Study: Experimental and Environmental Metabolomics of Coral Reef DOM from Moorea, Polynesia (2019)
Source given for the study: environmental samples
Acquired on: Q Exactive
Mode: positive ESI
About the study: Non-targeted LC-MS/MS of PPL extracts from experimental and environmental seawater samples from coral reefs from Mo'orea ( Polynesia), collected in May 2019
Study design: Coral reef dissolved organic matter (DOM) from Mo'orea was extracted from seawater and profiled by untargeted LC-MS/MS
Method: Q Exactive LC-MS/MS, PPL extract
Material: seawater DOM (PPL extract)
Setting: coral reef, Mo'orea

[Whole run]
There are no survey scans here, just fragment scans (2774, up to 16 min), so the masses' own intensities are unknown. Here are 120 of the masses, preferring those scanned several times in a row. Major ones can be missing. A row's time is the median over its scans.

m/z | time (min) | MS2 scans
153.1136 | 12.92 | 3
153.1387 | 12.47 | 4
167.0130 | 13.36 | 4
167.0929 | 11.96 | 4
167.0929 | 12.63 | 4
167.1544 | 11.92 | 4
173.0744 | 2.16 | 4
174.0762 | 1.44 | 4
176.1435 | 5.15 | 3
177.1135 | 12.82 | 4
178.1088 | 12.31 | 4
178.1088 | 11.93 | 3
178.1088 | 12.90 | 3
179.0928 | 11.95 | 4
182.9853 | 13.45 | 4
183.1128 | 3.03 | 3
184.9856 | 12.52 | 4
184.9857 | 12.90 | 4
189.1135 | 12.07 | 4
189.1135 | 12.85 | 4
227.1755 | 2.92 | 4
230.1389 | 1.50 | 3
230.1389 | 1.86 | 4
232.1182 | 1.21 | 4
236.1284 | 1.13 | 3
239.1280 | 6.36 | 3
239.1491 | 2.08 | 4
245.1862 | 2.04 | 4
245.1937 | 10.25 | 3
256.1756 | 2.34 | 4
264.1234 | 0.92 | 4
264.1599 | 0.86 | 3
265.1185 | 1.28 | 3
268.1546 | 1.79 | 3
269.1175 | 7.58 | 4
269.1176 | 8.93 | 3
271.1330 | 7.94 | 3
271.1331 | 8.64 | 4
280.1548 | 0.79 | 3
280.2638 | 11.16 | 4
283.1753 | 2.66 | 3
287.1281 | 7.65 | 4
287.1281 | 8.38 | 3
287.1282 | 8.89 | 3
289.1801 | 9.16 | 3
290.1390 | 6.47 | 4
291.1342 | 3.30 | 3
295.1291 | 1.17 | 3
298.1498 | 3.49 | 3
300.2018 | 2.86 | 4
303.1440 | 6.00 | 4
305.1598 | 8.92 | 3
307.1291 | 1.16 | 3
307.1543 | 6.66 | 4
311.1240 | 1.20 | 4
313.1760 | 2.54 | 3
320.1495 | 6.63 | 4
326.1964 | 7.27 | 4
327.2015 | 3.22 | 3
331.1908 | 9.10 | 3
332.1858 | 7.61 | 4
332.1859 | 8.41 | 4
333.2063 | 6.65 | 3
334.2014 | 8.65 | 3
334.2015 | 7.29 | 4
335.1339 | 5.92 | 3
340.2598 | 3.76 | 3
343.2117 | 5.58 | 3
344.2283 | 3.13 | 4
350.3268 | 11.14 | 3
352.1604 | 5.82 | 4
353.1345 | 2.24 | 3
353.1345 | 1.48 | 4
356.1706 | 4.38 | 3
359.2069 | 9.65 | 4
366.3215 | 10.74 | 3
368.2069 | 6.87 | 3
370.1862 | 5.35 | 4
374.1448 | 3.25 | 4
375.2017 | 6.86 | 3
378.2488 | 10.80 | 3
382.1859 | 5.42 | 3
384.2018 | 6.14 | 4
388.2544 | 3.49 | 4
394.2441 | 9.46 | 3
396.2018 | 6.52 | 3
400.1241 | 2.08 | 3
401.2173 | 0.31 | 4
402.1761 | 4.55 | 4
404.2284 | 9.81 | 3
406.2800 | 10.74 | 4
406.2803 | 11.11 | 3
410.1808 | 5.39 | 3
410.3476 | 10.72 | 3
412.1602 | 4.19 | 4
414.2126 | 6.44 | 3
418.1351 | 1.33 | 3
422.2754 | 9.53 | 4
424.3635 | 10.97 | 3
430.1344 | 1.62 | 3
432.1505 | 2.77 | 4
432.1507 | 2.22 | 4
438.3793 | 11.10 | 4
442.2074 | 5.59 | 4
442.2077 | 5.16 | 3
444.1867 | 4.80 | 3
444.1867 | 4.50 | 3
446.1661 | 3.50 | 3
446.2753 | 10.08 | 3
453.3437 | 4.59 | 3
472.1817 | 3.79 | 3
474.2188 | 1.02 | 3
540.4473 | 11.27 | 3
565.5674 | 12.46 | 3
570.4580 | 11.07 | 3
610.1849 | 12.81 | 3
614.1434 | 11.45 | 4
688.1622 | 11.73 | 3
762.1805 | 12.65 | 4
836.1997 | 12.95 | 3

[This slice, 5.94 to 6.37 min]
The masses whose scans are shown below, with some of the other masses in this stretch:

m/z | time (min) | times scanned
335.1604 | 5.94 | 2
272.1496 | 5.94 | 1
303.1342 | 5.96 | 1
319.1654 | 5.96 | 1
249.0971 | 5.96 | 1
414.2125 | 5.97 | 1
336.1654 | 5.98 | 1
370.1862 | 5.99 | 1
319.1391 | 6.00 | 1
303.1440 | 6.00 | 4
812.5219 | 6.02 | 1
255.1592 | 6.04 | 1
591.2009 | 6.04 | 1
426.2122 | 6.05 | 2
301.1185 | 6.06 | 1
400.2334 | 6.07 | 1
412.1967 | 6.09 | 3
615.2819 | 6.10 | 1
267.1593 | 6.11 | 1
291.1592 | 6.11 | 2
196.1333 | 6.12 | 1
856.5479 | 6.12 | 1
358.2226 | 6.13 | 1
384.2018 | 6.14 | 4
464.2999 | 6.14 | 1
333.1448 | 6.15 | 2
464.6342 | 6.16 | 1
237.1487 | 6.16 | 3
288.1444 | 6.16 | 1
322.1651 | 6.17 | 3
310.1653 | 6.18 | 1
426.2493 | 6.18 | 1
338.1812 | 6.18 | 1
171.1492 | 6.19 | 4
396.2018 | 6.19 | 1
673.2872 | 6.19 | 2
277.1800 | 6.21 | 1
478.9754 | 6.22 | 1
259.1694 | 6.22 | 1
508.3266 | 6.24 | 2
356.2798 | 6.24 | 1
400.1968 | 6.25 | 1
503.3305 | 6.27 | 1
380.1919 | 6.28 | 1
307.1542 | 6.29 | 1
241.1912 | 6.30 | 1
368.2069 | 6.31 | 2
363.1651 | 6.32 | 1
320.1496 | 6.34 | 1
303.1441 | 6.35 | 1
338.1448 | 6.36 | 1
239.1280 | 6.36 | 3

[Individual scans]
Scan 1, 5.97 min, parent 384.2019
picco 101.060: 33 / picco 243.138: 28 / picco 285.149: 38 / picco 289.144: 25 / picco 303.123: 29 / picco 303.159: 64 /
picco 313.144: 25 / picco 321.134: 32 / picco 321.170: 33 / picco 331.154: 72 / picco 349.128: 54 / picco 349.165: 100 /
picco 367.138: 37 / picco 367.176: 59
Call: C19H30NO7+; most likely C19H26O7 as [M+NH4]+. No structure assigned.
Fragment ions:
- 101.060 C5H9O2+
- 243.138 C16H19O2+
- 285.149 C18H21O3+
- 289.144 C17H21O4+
- 303.123 C17H19O5+
- 303.159 C18H23O4+
- 313.144 C19H21O4+
- 321.134 C17H21O6+
- 321.170 C18H25O5+ (loss of CH5NO2)
- 331.154 C19H23O5+ (loss of 2 H2O + NH3)
- 349.165 C19H25O6+ (loss of H2O + NH3)
- 367.176 C19H27O7+ (loss of NH3)

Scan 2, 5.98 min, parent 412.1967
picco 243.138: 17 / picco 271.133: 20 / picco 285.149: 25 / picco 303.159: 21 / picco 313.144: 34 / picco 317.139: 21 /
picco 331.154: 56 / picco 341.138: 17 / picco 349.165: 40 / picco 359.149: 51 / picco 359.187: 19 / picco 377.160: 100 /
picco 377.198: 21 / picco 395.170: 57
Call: C20H30NO8+; most likely C20H26O8 as [M+NH4]+. No structure assigned.
Fragment ions:
- 243.138 C16H19O2+
- 271.133 C17H19O3+
- 285.149 C18H21O3+
- 303.159 C18H23O4+
- 313.144 C19H21O4+
- 317.139 C18H21O5+
- 331.154 C19H23O5+
- 341.138 C20H21O5+
- 349.165 C19H25O6+ (loss of CH5NO2)
- 359.149 C20H23O6+ (loss of 2 H2O + NH3)
- 377.160 C20H25O7+ (loss of H2O + NH3)
- 395.170 C20H27O8+ (loss of NH3)

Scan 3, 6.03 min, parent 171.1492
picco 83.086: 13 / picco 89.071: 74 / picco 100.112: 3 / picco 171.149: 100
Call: C9H19N2O+; most likely C9H18N2O as [M+H]+. No structure assigned.
Chance of each structure for C9H18N2O [M+H]+:
- 8% 2-amino-N-cyclohexylpropanamide, CC(N)C(=O)NC1CCCCC1
- 4% 2-(methylamino)-N-(1-methylcyclopentyl)acetamide, CNCC(=O)NC1(C)CCCC1
- 4% 1-Cyclohexyl-3-ethylurea, CCNC(=O)NC1CCCCC1
- 84% other
Fragment ions:
- 83.086 C6H11+ (loss of C3H8N2O)
- 89.071 C3H9N2O+ (loss of C6H10)
- 100.112 C6H14N+ (loss of C3H5NO)
- 171.149 C9H19N2O+ precursor

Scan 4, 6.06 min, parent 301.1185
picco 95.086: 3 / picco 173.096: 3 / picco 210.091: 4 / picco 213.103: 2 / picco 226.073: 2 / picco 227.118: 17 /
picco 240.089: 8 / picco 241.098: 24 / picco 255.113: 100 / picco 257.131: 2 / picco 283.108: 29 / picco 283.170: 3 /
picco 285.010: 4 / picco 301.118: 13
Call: Composition C16H17N2O4+; not identified further.
Fragment ions:
- 227.118 C14H15N2O+ (loss of C2H2O3)
- 241.098 C14H13N2O2+ (loss of C2H4O2)
- 255.113 C15H15N2O2+ (loss of CH2O2)
- 283.108 C16H15N2O3+ (loss of H2O)
- 301.118 C16H17N2O4+ precursor

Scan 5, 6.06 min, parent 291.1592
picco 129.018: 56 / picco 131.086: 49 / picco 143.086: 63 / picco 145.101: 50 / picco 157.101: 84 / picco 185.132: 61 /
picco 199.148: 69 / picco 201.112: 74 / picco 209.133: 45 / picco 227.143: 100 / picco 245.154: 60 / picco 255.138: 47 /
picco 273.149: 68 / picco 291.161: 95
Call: Composition C17H23O4+; not identified further.
Fragment ions:
- 129.018 C5H5O4+
- 131.086 C10H11+
- 143.086 C11H11+
- 145.101 C11H13+
- 157.101 C12H13+
- 185.132 C14H17+
- 199.148 C15H19+ (loss of C2H4O4)
- 201.112 C10H17O4+ (loss of C7H6)
- 209.133 C16H17+
- 227.143 C16H19O+ (loss of CH2O2 + H2O)
- 245.154 C16H21O2+ (loss of CH2O2)
- 255.138 C17H19O2+ (loss of 2 H2O)
- 273.149 C17H21O3+ (loss of H2O)
- 291.161 C17H23O4+ precursor

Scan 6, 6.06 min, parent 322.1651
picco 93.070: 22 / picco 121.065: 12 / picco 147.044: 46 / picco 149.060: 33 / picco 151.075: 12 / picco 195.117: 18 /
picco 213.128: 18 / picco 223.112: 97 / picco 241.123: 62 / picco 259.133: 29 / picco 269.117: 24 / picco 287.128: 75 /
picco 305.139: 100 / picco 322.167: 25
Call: Composition C17H24NO5+; not identified further.
Fragment ions:
- 93.070 C7H9+
- 121.065 C8H9O+
- 147.044 C9H7O2+
- 149.060 C9H9O2+
- 151.075 C9H11O2+
- 195.117 C15H15+
- 213.128 C15H17O+
- 223.112 C16H15O+
- 241.123 C16H17O2+
- 259.133 C16H19O3+ (loss of CH5NO2)
- 269.117 C17H17O3+ (loss of 2 H2O + NH3)
- 287.128 C17H19O4+ (loss of H2O + NH3)
- 305.139 C17H21O5+ (loss of NH3)
- 322.167 C17H24NO5+ precursor

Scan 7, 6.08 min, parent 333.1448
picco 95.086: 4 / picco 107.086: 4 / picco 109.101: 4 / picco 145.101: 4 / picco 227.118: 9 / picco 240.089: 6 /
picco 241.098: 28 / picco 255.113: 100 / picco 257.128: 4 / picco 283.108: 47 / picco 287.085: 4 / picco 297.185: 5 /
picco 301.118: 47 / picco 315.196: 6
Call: C17H21N2O5+; most likely C17H20N2O5 as [M+H]+. No structure assigned.
Fragment ions:
- 95.086 C7H11+
- 109.101 C8H13+
- 227.118 C14H15N2O+
- 241.098 C14H13N2O2+ (loss of C3H8O3)
- 255.113 C15H15N2O2+ (loss of C2H6O3)
- 257.128 C15H17N2O2+ (loss of C2H4O3)
- 283.108 C16H15N2O3+
- 301.118 C16H17N2O4+ (loss of CH4O)

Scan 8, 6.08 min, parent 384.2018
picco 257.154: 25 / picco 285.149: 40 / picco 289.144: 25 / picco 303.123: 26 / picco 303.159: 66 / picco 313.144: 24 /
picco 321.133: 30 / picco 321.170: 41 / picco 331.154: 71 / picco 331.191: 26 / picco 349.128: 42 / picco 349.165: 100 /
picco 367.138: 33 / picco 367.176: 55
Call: C19H30NO7+; most likely C19H26O7 as [M+NH4]+. No structure assigned.
Fragment ions:
- 257.154 C17H21O2+
- 285.149 C18H21O3+
- 289.144 C17H21O4+
- 303.123 C17H19O5+
- 303.159 C18H23O4+
- 313.144 C19H21O4+
- 321.133 C17H21O6+
- 321.170 C18H25O5+ (loss of CH5NO2)
- 331.154 C19H23O5+ (loss of 2 H2O + NH3)
- 349.165 C19H25O6+ (loss of H2O + NH3)
- 367.176 C19H27O7+ (loss of NH3)

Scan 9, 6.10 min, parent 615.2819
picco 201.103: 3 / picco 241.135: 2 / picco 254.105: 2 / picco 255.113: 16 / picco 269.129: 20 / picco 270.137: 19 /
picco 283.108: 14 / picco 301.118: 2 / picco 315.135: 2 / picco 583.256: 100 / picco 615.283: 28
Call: C34H39N4O7+; most likely C34H38N4O7 as [M+H]+. No structure assigned. Likely class: Tetrapyrroles and derivatives.
Fragment ions:
- 255.113 C15H15N2O2+
- 269.129 C16H17N2O2+
- 270.137 C16H18N2O2+•
- 283.108 C16H15N2O3+
- 583.256 C33H35N4O6+ (loss of CH4O)
- 615.283 C34H39N4O7+ precursor

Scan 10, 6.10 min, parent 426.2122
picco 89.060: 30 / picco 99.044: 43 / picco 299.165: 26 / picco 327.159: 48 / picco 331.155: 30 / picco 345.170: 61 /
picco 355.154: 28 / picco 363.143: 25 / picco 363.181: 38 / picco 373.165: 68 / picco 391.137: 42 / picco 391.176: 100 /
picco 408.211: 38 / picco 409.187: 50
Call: C21H32NO8+; most likely C21H28O8 as [M+NH4]+. No structure assigned.
Fragment ions:
- 89.060 C4H9O2+
- 99.044 C5H7O2+
- 299.165 C19H23O3+
- 327.159 C20H23O4+
- 331.155 C19H23O5+
- 345.170 C20H25O5+
- 355.154 C21H23O5+
- 363.143 C19H23O7+
- 363.181 C20H27O6+ (loss of CH5NO2)
- 373.165 C21H25O6+ (loss of 2 H2O + NH3)
- 391.176 C21H27O7+ (loss of H2O + NH3)
- 409.187 C21H29O8+ (loss of NH3)

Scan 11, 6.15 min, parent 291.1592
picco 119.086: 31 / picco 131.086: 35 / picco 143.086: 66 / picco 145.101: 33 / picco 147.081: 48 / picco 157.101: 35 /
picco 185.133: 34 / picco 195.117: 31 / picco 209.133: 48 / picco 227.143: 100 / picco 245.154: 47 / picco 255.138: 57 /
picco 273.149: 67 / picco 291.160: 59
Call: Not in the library, but it fragments like 14-Hydroxy-Parthenolide (C=C1C(=O)OC2C1CCC(CO)=CCCC1(C)OC21) offset by +26.0157 = +C2H2. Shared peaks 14, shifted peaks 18. Ion C17H23O4+, neutral C17H22O4. The link is tentative.
Fragment ions:
- 119.086 C9H11+
- 131.086 C10H11+
- 143.086 C11H11+
- 145.101 C11H13+
- 147.081 C10H11O+
- 157.101 C12H13+
- 185.133 C14H17+
- 195.117 C15H15+
- 209.133 C16H17+
- 227.143 C16H19O+ (loss of CH2O2 + H2O)
- 245.154 C16H21O2+ (loss of CH2O2)
- 255.138 C17H19O2+ (loss of 2 H2O)
- 273.149 C17H21O3+ (loss of H2O)
- 291.160 C17H23O4+ precursor

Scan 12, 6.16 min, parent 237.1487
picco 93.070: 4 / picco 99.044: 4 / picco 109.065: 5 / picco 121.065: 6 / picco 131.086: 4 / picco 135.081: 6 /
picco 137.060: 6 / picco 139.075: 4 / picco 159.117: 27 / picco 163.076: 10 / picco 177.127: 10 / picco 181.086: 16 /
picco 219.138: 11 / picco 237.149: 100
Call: C14H21O3+; most likely C14H20O3 as [M+H]+. No structure assigned.
Fragment ions:
- 93.070 C7H9+
- 99.044 C5H7O2+
- 109.065 C7H9O+
- 121.065 C8H9O+
- 131.086 C10H11+
- 135.081 C9H11O+
- 137.060 C8H9O2+
- 139.075 C8H11O2+ (loss of C6H10O)
- 159.117 C12H15+ (loss of C2H6O3)
- 163.076 C10H11O2+ (loss of C4H10O)
- 177.127 C12H17O+ (loss of C2H4O2)
- 181.086 C10H13O3+ (loss of C4H8)
- 219.138 C14H19O2+ (loss of H2O)
- 237.149 C14H21O3+ precursor

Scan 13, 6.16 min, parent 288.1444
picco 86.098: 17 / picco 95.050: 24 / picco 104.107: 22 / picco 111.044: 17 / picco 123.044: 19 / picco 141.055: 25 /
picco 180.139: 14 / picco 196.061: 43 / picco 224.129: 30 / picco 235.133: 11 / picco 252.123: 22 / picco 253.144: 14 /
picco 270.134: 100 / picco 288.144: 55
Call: Tentative composition C13H22NO6+.
Fragment ions:
- 104.107 C5H14NO+
- 111.044 C6H7O2+
- 123.044 C7H7O2+
- 141.055 C7H9O3+
- 180.139 C11H18NO+
- 224.129 C12H18NO3+ (loss of CH2O2 + H2O)
- 252.123 C13H18NO4+ (loss of 2 H2O)
- 270.134 C13H20NO5+ (loss of H2O)
- 288.144 C13H22NO6+ precursor

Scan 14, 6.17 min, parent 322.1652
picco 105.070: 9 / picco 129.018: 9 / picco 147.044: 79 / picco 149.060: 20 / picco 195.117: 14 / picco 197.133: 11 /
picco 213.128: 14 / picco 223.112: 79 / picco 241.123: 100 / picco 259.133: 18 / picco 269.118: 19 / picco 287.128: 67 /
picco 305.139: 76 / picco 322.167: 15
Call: Composition C17H24NO5+; not identified further.
Fragment ions:
- 105.070 C8H9+
- 129.018 C5H5O4+
- 147.044 C9H7O2+
- 149.060 C9H9O2+
- 195.117 C15H15+
- 197.133 C15H17+
- 213.128 C15H17O+
- 223.112 C16H15O+
- 241.123 C16H17O2+
- 259.133 C16H19O3+ (loss of CH5NO2)
- 269.118 C17H17O3+ (loss of 2 H2O + NH3)
- 287.128 C17H19O4+ (loss of H2O + NH3)
- 305.139 C17H21O5+ (loss of NH3)
- 322.167 C17H24NO5+ precursor

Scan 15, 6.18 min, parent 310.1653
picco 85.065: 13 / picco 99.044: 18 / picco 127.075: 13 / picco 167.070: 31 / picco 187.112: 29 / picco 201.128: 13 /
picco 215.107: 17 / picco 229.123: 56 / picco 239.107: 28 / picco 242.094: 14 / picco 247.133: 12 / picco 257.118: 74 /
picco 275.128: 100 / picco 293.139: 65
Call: C16H24NO5+; most likely C16H20O5 as [M+NH4]+. No structure assigned.
Fragment ions:
- 85.065 C5H9O+
- 99.044 C5H7O2+
- 127.075 C7H11O2+
- 167.070 C9H11O3+
- 187.112 C13H15O+
- 201.128 C14H17O+
- 215.107 C14H15O2+
- 229.123 C15H17O2+
- 239.107 C16H15O2+
- 242.094 C15H14O3+•
- 247.133 C15H19O3+ (loss of CH5NO2)
- 257.118 C16H17O3+ (loss of 2 H2O + NH3)
- 275.128 C16H19O4+ (loss of H2O + NH3)
- 293.139 C16H21O5+ (loss of NH3)

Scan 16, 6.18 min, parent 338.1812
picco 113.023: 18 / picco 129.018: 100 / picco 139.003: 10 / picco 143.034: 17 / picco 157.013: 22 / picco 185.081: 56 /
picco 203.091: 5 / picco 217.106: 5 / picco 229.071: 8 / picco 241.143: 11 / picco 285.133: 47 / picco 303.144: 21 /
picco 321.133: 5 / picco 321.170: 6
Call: C14H28NO8+; most likely C14H24O8 as [M+NH4]+. No structure assigned. Likely class: Carboxylic acids and derivatives.
Fragment ions:
- 113.023 C5H5O3+
- 129.018 C5H5O4+
- 143.034 C6H7O4+
- 157.013 C6H5O5+
- 185.081 C9H13O4+
- 203.091 C9H15O5+
- 217.106 C10H17O5+
- 241.143 C13H21O4+
- 285.133 C14H21O6+ (loss of 2 H2O + NH3)
- 303.144 C14H23O7+ (loss of H2O + NH3)

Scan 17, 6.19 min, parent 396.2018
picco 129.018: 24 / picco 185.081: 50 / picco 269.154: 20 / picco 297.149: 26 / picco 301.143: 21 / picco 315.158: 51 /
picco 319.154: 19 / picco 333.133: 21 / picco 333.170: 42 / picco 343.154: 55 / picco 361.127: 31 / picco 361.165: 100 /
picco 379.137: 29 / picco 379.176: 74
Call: C20H30NO7+; most likely C20H26O7 as [M+NH4]+. No structure assigned.
Fragment ions:
- 129.018 C5H5O4+
- 185.081 C9H13O4+
- 269.154 C18H21O2+
- 297.149 C19H21O3+
- 301.143 C18H21O4+
- 319.154 C18H23O5+ (loss of C2H7NO2)
- 333.133 C18H21O6+
- 333.170 C19H25O5+ (loss of CH5NO2)
- 343.154 C20H23O5+ (loss of 2 H2O + NH3)
- 361.165 C20H25O6+ (loss of H2O + NH3)
- 379.176 C20H27O7+ (loss of NH3)

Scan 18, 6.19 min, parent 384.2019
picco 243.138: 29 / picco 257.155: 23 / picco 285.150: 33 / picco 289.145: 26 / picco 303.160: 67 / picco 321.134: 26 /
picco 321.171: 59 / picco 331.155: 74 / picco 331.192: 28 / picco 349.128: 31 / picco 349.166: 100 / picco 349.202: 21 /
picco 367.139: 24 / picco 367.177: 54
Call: C19H30NO7+; most likely C19H26O7 as [M+NH4]+. No structure assigned.
Fragment ions:
- 243.138 C16H19O2+
- 257.155 C17H21O2+
- 285.150 C18H21O3+
- 289.145 C17H21O4+
- 303.160 C18H23O4+
- 321.134 C17H21O6+
- 331.155 C19H23O5+ (loss of 2 H2O + NH3)
- 349.166 C19H25O6+ (loss of H2O + NH3)

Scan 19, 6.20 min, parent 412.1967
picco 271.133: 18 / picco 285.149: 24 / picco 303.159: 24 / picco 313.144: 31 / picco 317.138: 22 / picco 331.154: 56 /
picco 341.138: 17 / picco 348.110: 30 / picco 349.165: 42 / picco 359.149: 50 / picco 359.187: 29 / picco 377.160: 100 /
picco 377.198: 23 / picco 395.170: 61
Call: C20H30NO8+; most likely C20H26O8 as [M+NH4]+. No structure assigned.
Fragment ions:
- 271.133 C17H19O3+
- 285.149 C18H21O3+
- 303.159 C18H23O4+
- 313.144 C19H21O4+
- 317.138 C18H21O5+
- 331.154 C19H23O5+
- 341.138 C20H21O5+
- 349.165 C19H25O6+ (loss of CH5NO2)
- 359.149 C20H23O6+ (loss of 2 H2O + NH3)
- 377.160 C20H25O7+ (loss of H2O + NH3)
- 395.170 C20H27O8+ (loss of NH3)

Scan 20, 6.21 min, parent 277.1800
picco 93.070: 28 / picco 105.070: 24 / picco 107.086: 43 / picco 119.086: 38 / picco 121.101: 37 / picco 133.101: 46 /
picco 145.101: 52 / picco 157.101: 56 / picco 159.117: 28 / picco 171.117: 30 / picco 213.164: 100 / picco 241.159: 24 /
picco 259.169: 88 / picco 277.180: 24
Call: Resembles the [M+H]+ spectrum of parthenolide (C=C1C(=O)OC2C1CCC(C)=CCCC1(C)OC21, m/z 249.1485); the precursor differs by +C2H4. 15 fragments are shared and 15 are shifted. Ion C17H25O3+, neutral C17H24O3. The scaffold is a hypothesis.
Fragment ions:
- 93.070 C7H9+
- 105.070 C8H9+
- 107.086 C8H11+
- 119.086 C9H11+
- 121.101 C9H13+
- 133.101 C10H13+
- 145.101 C11H13+
- 157.101 C12H13+
- 159.117 C12H15+
- 171.117 C13H15+
- 213.164 C16H21+ (loss of CH2O2 + H2O)
- 241.159 C17H21O+ (loss of 2 H2O)
- 259.169 C17H23O2+ (loss of H2O)
- 277.180 C17H25O3+ precursor

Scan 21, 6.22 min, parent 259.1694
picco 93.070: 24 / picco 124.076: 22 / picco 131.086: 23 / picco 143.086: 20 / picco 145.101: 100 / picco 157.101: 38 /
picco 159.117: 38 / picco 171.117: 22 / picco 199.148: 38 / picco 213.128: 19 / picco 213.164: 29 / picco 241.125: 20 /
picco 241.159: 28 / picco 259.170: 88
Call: Elutes with scan 20, and the two masses fit one molecule, C17H24O3, as [M+H]+ there and [M+H-H2O]+ here. The ion is then C17H23O2+.
Fragment ions:
- 93.070 C7H9+
- 131.086 C10H11+
- 143.086 C11H11+
- 145.101 C11H13+
- 157.101 C12H13+
- 159.117 C12H15+
- 171.117 C13H15+ (loss of C4H8O2)
- 199.148 C15H19+ (loss of C2H4O2)
- 213.128 C15H17O+ (loss of C2H6O)
- 213.164 C16H21+ (loss of CH2O2)
- 241.159 C17H21O+ (loss of H2O)
- 259.170 C17H23O2+ precursor

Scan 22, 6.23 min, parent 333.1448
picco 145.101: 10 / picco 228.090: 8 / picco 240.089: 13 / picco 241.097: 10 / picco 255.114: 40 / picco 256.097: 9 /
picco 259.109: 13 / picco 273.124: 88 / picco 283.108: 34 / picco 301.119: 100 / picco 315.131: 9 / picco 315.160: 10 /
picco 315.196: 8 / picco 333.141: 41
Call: C17H21N2O5+; most likely C17H20N2O5 as [M+H]+. No structure assigned.
Fragment ions:
- 145.101 C11H13+
- 240.089 C14H12N2O2+•
- 241.097 C14H13N2O2+ (loss of C3H8O3)
- 255.114 C15H15N2O2+ (loss of C2H6O3)
- 256.097 C15H14NO3+ (loss of C2H7NO2)
- 259.109 C14H15N2O3+ (loss of C3H6O2)
- 273.124 C15H17N2O3+ (loss of C2H4O2)
- 283.108 C16H15N2O3+
- 301.119 C16H17N2O4+ (loss of CH4O)

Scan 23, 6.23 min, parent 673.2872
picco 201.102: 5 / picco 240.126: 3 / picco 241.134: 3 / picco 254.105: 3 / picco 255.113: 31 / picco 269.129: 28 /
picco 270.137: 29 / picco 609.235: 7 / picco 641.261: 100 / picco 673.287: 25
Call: Formula candidates: C36H41N4O9+ 0.14. Mass differences fit CH4O to 641.261.

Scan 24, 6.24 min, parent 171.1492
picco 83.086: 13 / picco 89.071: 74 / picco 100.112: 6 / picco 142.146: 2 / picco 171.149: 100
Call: C9H19N2O+; most likely C9H18N2O as [M+H]+. No structure assigned.
Chance of each structure for C9H18N2O [M+H]+:
- 8% 2-amino-N-cyclohexylpropanamide, CC(N)C(=O)NC1CCCCC1
- 4% 2-(methylamino)-N-(1-methylcyclopentyl)acetamide, CNCC(=O)NC1(C)CCCC1
- 4% 1-Cyclohexyl-3-ethylurea, CCNC(=O)NC1CCCCC1
- 84% other
Fragment ions:
- 83.086 C6H11+ (loss of C3H8N2O)
- 89.071 C3H9N2O+ (loss of C6H10)
- 100.112 C6H14N+ (loss of C3H5NO)
- 171.149 C9H19N2O+ precursor

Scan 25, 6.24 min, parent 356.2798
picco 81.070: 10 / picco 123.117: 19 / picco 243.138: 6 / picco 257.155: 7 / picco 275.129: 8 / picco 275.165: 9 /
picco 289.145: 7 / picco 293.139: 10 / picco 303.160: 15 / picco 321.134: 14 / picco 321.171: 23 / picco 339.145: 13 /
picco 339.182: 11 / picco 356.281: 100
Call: C20H38NO4+; most likely C20H37NO4 as [M+H]+. No structure assigned.

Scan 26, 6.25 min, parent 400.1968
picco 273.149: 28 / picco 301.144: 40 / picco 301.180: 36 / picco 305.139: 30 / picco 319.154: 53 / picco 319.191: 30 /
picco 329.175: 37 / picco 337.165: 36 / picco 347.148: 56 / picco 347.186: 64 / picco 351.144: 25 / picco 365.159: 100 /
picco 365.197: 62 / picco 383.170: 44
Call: C19H30NO8+; most likely C19H26O8 as [M+NH4]+. No structure assigned.
Fragment ions:
- 273.149 C17H21O3+
- 301.144 C18H21O4+
- 305.139 C17H21O5+
- 319.154 C18H23O5+
- 337.165 C18H25O6+ (loss of CH5NO2)
- 347.148 C19H23O6+ (loss of 2 H2O + NH3)
- 351.144 C18H23O7+
- 365.159 C19H25O7+ (loss of H2O + NH3)
- 383.170 C19H27O8+ (loss of NH3)

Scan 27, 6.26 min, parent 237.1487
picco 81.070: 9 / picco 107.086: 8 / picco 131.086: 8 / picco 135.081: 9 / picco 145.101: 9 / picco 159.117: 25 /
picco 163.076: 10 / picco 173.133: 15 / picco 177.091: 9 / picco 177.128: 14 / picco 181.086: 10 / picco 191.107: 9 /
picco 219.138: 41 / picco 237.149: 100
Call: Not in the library, but it fragments like parthenolide (C=C1C(=O)OC2C1CCC(C)=CCCC1(C)OC21) offset by -12.0000 = -C. 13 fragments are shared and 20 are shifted. Ion C14H21O3+, neutral C14H20O3. The scaffold is a hypothesis.
Fragment ions:
- 81.070 C6H9+
- 107.086 C8H11+
- 131.086 C10H11+
- 135.081 C9H11O+
- 145.101 C11H13+ (loss of C3H8O3)
- 159.117 C12H15+ (loss of C2H6O3)
- 163.076 C10H11O2+ (loss of C4H10O)
- 173.133 C13H17+ (loss of CH2O2 + H2O)
- 177.091 C11H13O2+ (loss of C3H8O)
- 177.128 C12H17O+ (loss of C2H4O2)
- 191.107 C12H15O2+ (loss of C2H6O)
- 219.138 C14H19O2+ (loss of H2O)
- 237.149 C14H21O3+ precursor

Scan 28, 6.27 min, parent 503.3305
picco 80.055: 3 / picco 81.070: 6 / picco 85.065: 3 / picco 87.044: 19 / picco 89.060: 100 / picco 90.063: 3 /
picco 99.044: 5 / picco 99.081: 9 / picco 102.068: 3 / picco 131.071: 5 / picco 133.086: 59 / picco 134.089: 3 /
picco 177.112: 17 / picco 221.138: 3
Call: By mass alone: 133.086 C6H13O3+, 99.081 C6H11O+, 89.060 C4H9O2+, 87.044 C4H7O2+, 81.070 C6H9+.

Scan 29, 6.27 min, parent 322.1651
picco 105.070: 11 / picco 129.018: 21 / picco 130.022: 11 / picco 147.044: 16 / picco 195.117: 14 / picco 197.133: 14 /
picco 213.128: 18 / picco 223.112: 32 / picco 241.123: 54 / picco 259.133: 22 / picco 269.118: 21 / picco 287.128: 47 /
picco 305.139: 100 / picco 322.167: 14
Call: Composition C17H24NO5+; not identified further.
Fragment ions:
- 105.070 C8H9+
- 129.018 C5H5O4+
- 147.044 C9H7O2+
- 195.117 C15H15+
- 197.133 C15H17+
- 213.128 C15H17O+
- 223.112 C16H15O+
- 241.123 C16H17O2+
- 259.133 C16H19O3+ (loss of CH5NO2)
- 269.118 C17H17O3+ (loss of 2 H2O + NH3)
- 287.128 C17H19O4+ (loss of H2O + NH3)
- 305.139 C17H21O5+ (loss of NH3)
- 322.167 C17H24NO5+ precursor

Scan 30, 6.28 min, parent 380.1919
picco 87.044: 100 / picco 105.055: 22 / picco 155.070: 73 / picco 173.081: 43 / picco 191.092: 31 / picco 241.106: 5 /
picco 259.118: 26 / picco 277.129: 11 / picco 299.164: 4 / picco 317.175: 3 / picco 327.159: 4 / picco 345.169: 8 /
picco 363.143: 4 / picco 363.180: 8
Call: [M+NH4]+ of C16H26O9, probably CC(O)CC(=O)OC(C)CC(=O)OC(C)CC(=O)OC(C)CC(=O)O. Likely class: Carboxylic acids and derivatives.
Chance of each structure for C16H26O9 [M+NH4]+:
- 71% CC(O)CC(=O)OC(C)CC(=O)OC(C)CC(=O)OC(C)CC(=O)O
- 29% other
Fragment ions:
- 87.044 C4H7O2+
- 105.055 C4H9O3+
- 155.070 C8H11O3+
- 173.081 C8H13O4+
- 191.092 C8H15O5+
- 259.118 C12H19O6+
- 277.129 C12H21O7+

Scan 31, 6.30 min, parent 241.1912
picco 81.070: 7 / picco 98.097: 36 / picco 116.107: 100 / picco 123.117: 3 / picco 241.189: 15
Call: C13H25N2O2+; most likely C13H24N2O2 as [M+H]+. No structure assigned.
Chance of each structure for C13H24N2O2 [M+H]+:
- 7% 1-cyclohexyl-3-(3-hydroxycyclohexyl)urea, O=C(NC1CCCCC1)NC1CCCC(O)C1 (in silico)
- 3% 1-cyclohexyl-3-[(2-hydroxycyclopentyl)methyl]urea, O=C(NCC1CCCC1O)NC1CCCCC1
- 90% other
Fragment ions:
- 81.070 C6H9+
- 98.097 C6H12N+
- 116.107 C6H14NO+
- 241.189 C13H25N2O2+ precursor

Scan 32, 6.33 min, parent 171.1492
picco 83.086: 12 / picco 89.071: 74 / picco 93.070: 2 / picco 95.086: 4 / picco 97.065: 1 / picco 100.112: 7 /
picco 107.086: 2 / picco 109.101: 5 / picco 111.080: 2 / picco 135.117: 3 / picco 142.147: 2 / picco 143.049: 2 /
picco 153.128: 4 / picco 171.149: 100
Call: C9H19N2O+; most likely C9H18N2O as [M+H]+. No structure assigned.
Chance of each structure for C9H18N2O [M+H]+:
- 9% 2-amino-N-cyclohexylpropanamide, CC(N)C(=O)NC1CCCCC1
- 5% 3-amino-N-cyclohexylpropanamide, NCCC(=O)NC1CCCCC1
- 4% 3-(cyclohexylamino)propanamide, NC(=O)CCNC1CCCCC1
- 82% other
Fragment ions:
- 83.086 C6H11+ (loss of C3H8N2O)
- 89.071 C3H9N2O+ (loss of C6H10)
- 95.086 C7H11+ (loss of C2H8N2O)
- 100.112 C6H14N+ (loss of C3H5NO)
- 109.101 C8H13+ (loss of CH6N2O)
- 171.149 C9H19N2O+ precursor

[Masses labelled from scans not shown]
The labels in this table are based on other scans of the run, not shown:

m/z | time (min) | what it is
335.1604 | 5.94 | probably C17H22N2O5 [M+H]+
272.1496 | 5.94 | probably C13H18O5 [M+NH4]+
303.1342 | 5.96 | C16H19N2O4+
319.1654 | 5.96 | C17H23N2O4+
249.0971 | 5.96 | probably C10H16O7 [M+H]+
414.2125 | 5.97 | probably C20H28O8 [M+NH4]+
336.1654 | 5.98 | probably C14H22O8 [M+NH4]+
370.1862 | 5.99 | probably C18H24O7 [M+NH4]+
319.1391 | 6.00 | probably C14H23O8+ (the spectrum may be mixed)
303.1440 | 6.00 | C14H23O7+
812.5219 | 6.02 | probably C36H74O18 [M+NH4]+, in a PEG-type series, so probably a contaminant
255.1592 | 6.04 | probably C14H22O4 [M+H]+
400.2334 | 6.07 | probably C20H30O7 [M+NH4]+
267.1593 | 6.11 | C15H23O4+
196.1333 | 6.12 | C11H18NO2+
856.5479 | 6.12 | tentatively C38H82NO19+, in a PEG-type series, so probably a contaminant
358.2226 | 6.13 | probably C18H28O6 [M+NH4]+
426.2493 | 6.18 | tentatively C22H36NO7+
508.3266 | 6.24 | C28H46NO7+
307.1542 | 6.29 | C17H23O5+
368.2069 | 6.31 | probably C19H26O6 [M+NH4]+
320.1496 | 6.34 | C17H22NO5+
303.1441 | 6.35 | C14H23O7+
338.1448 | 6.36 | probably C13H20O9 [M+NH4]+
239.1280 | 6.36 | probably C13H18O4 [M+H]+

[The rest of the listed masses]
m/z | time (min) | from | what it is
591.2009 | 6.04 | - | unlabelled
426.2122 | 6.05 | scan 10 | probably C21H28O8 [M+NH4]+
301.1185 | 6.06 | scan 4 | C16H17N2O4+
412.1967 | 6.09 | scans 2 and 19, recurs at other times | probably C20H26O8 [M+NH4]+ (perhaps background, or a peak's tail)
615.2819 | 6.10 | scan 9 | probably C34H38N4O7 [M+H]+
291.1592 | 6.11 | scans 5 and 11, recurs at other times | C17H23O4+ (perhaps background, or a peak's tail)
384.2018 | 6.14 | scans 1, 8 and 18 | probably C19H26O7 [M+NH4]+
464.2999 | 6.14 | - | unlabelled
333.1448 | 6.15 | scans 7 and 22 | probably C17H20N2O5 [M+H]+
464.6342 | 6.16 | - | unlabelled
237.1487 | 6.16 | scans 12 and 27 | probably C14H20O3 [M+H]+
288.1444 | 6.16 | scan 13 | tentatively C13H22NO6+
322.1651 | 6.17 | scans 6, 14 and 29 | C17H24NO5+
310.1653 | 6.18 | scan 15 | probably C16H20O5 [M+NH4]+
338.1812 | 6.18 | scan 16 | probably C14H24O8 [M+NH4]+
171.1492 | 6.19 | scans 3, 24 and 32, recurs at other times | probably C9H18N2O [M+H]+ (perhaps background, or a peak's tail)
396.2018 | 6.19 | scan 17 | probably C20H26O7 [M+NH4]+
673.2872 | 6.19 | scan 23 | unlabelled
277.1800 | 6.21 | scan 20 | probably C17H24O3 [M+H]+
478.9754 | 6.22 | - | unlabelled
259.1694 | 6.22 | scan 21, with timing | probably [M+H-H2O]+ of the molecule that gives 277.1800 (C17H24O3)
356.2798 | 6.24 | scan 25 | probably C20H37NO4 [M+H]+
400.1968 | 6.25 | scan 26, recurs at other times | probably C19H26O8 [M+NH4]+ (perhaps background, or a peak's tail)
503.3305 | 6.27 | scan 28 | unlabelled
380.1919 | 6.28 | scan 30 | likely CC(O)CC(=O)OC(C)CC(=O)OC(C)CC(=O)OC(C)CC(=O)O, C16H26O9 [M+NH4]+
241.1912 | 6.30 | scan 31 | probably C13H24N2O2 [M+H]+
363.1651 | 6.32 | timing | probably [M+H]+ of the molecule that gives 380.1919 (C16H26O9)

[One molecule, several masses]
- At 6.21 min, 2 masses probably come from one molecule, C17H24O3: 277.1800 [M+H]+ and 259.1694 [M+H-H2O]+.
- At 6.28 min, 2 masses probably come from one molecule, likely CC(O)CC(=O)OC(C)CC(=O)OC(C)CC(=O)OC(C)CC(=O)O (C16H26O9): 380.1919 [M+NH4]+ and 363.1651 [M+H]+.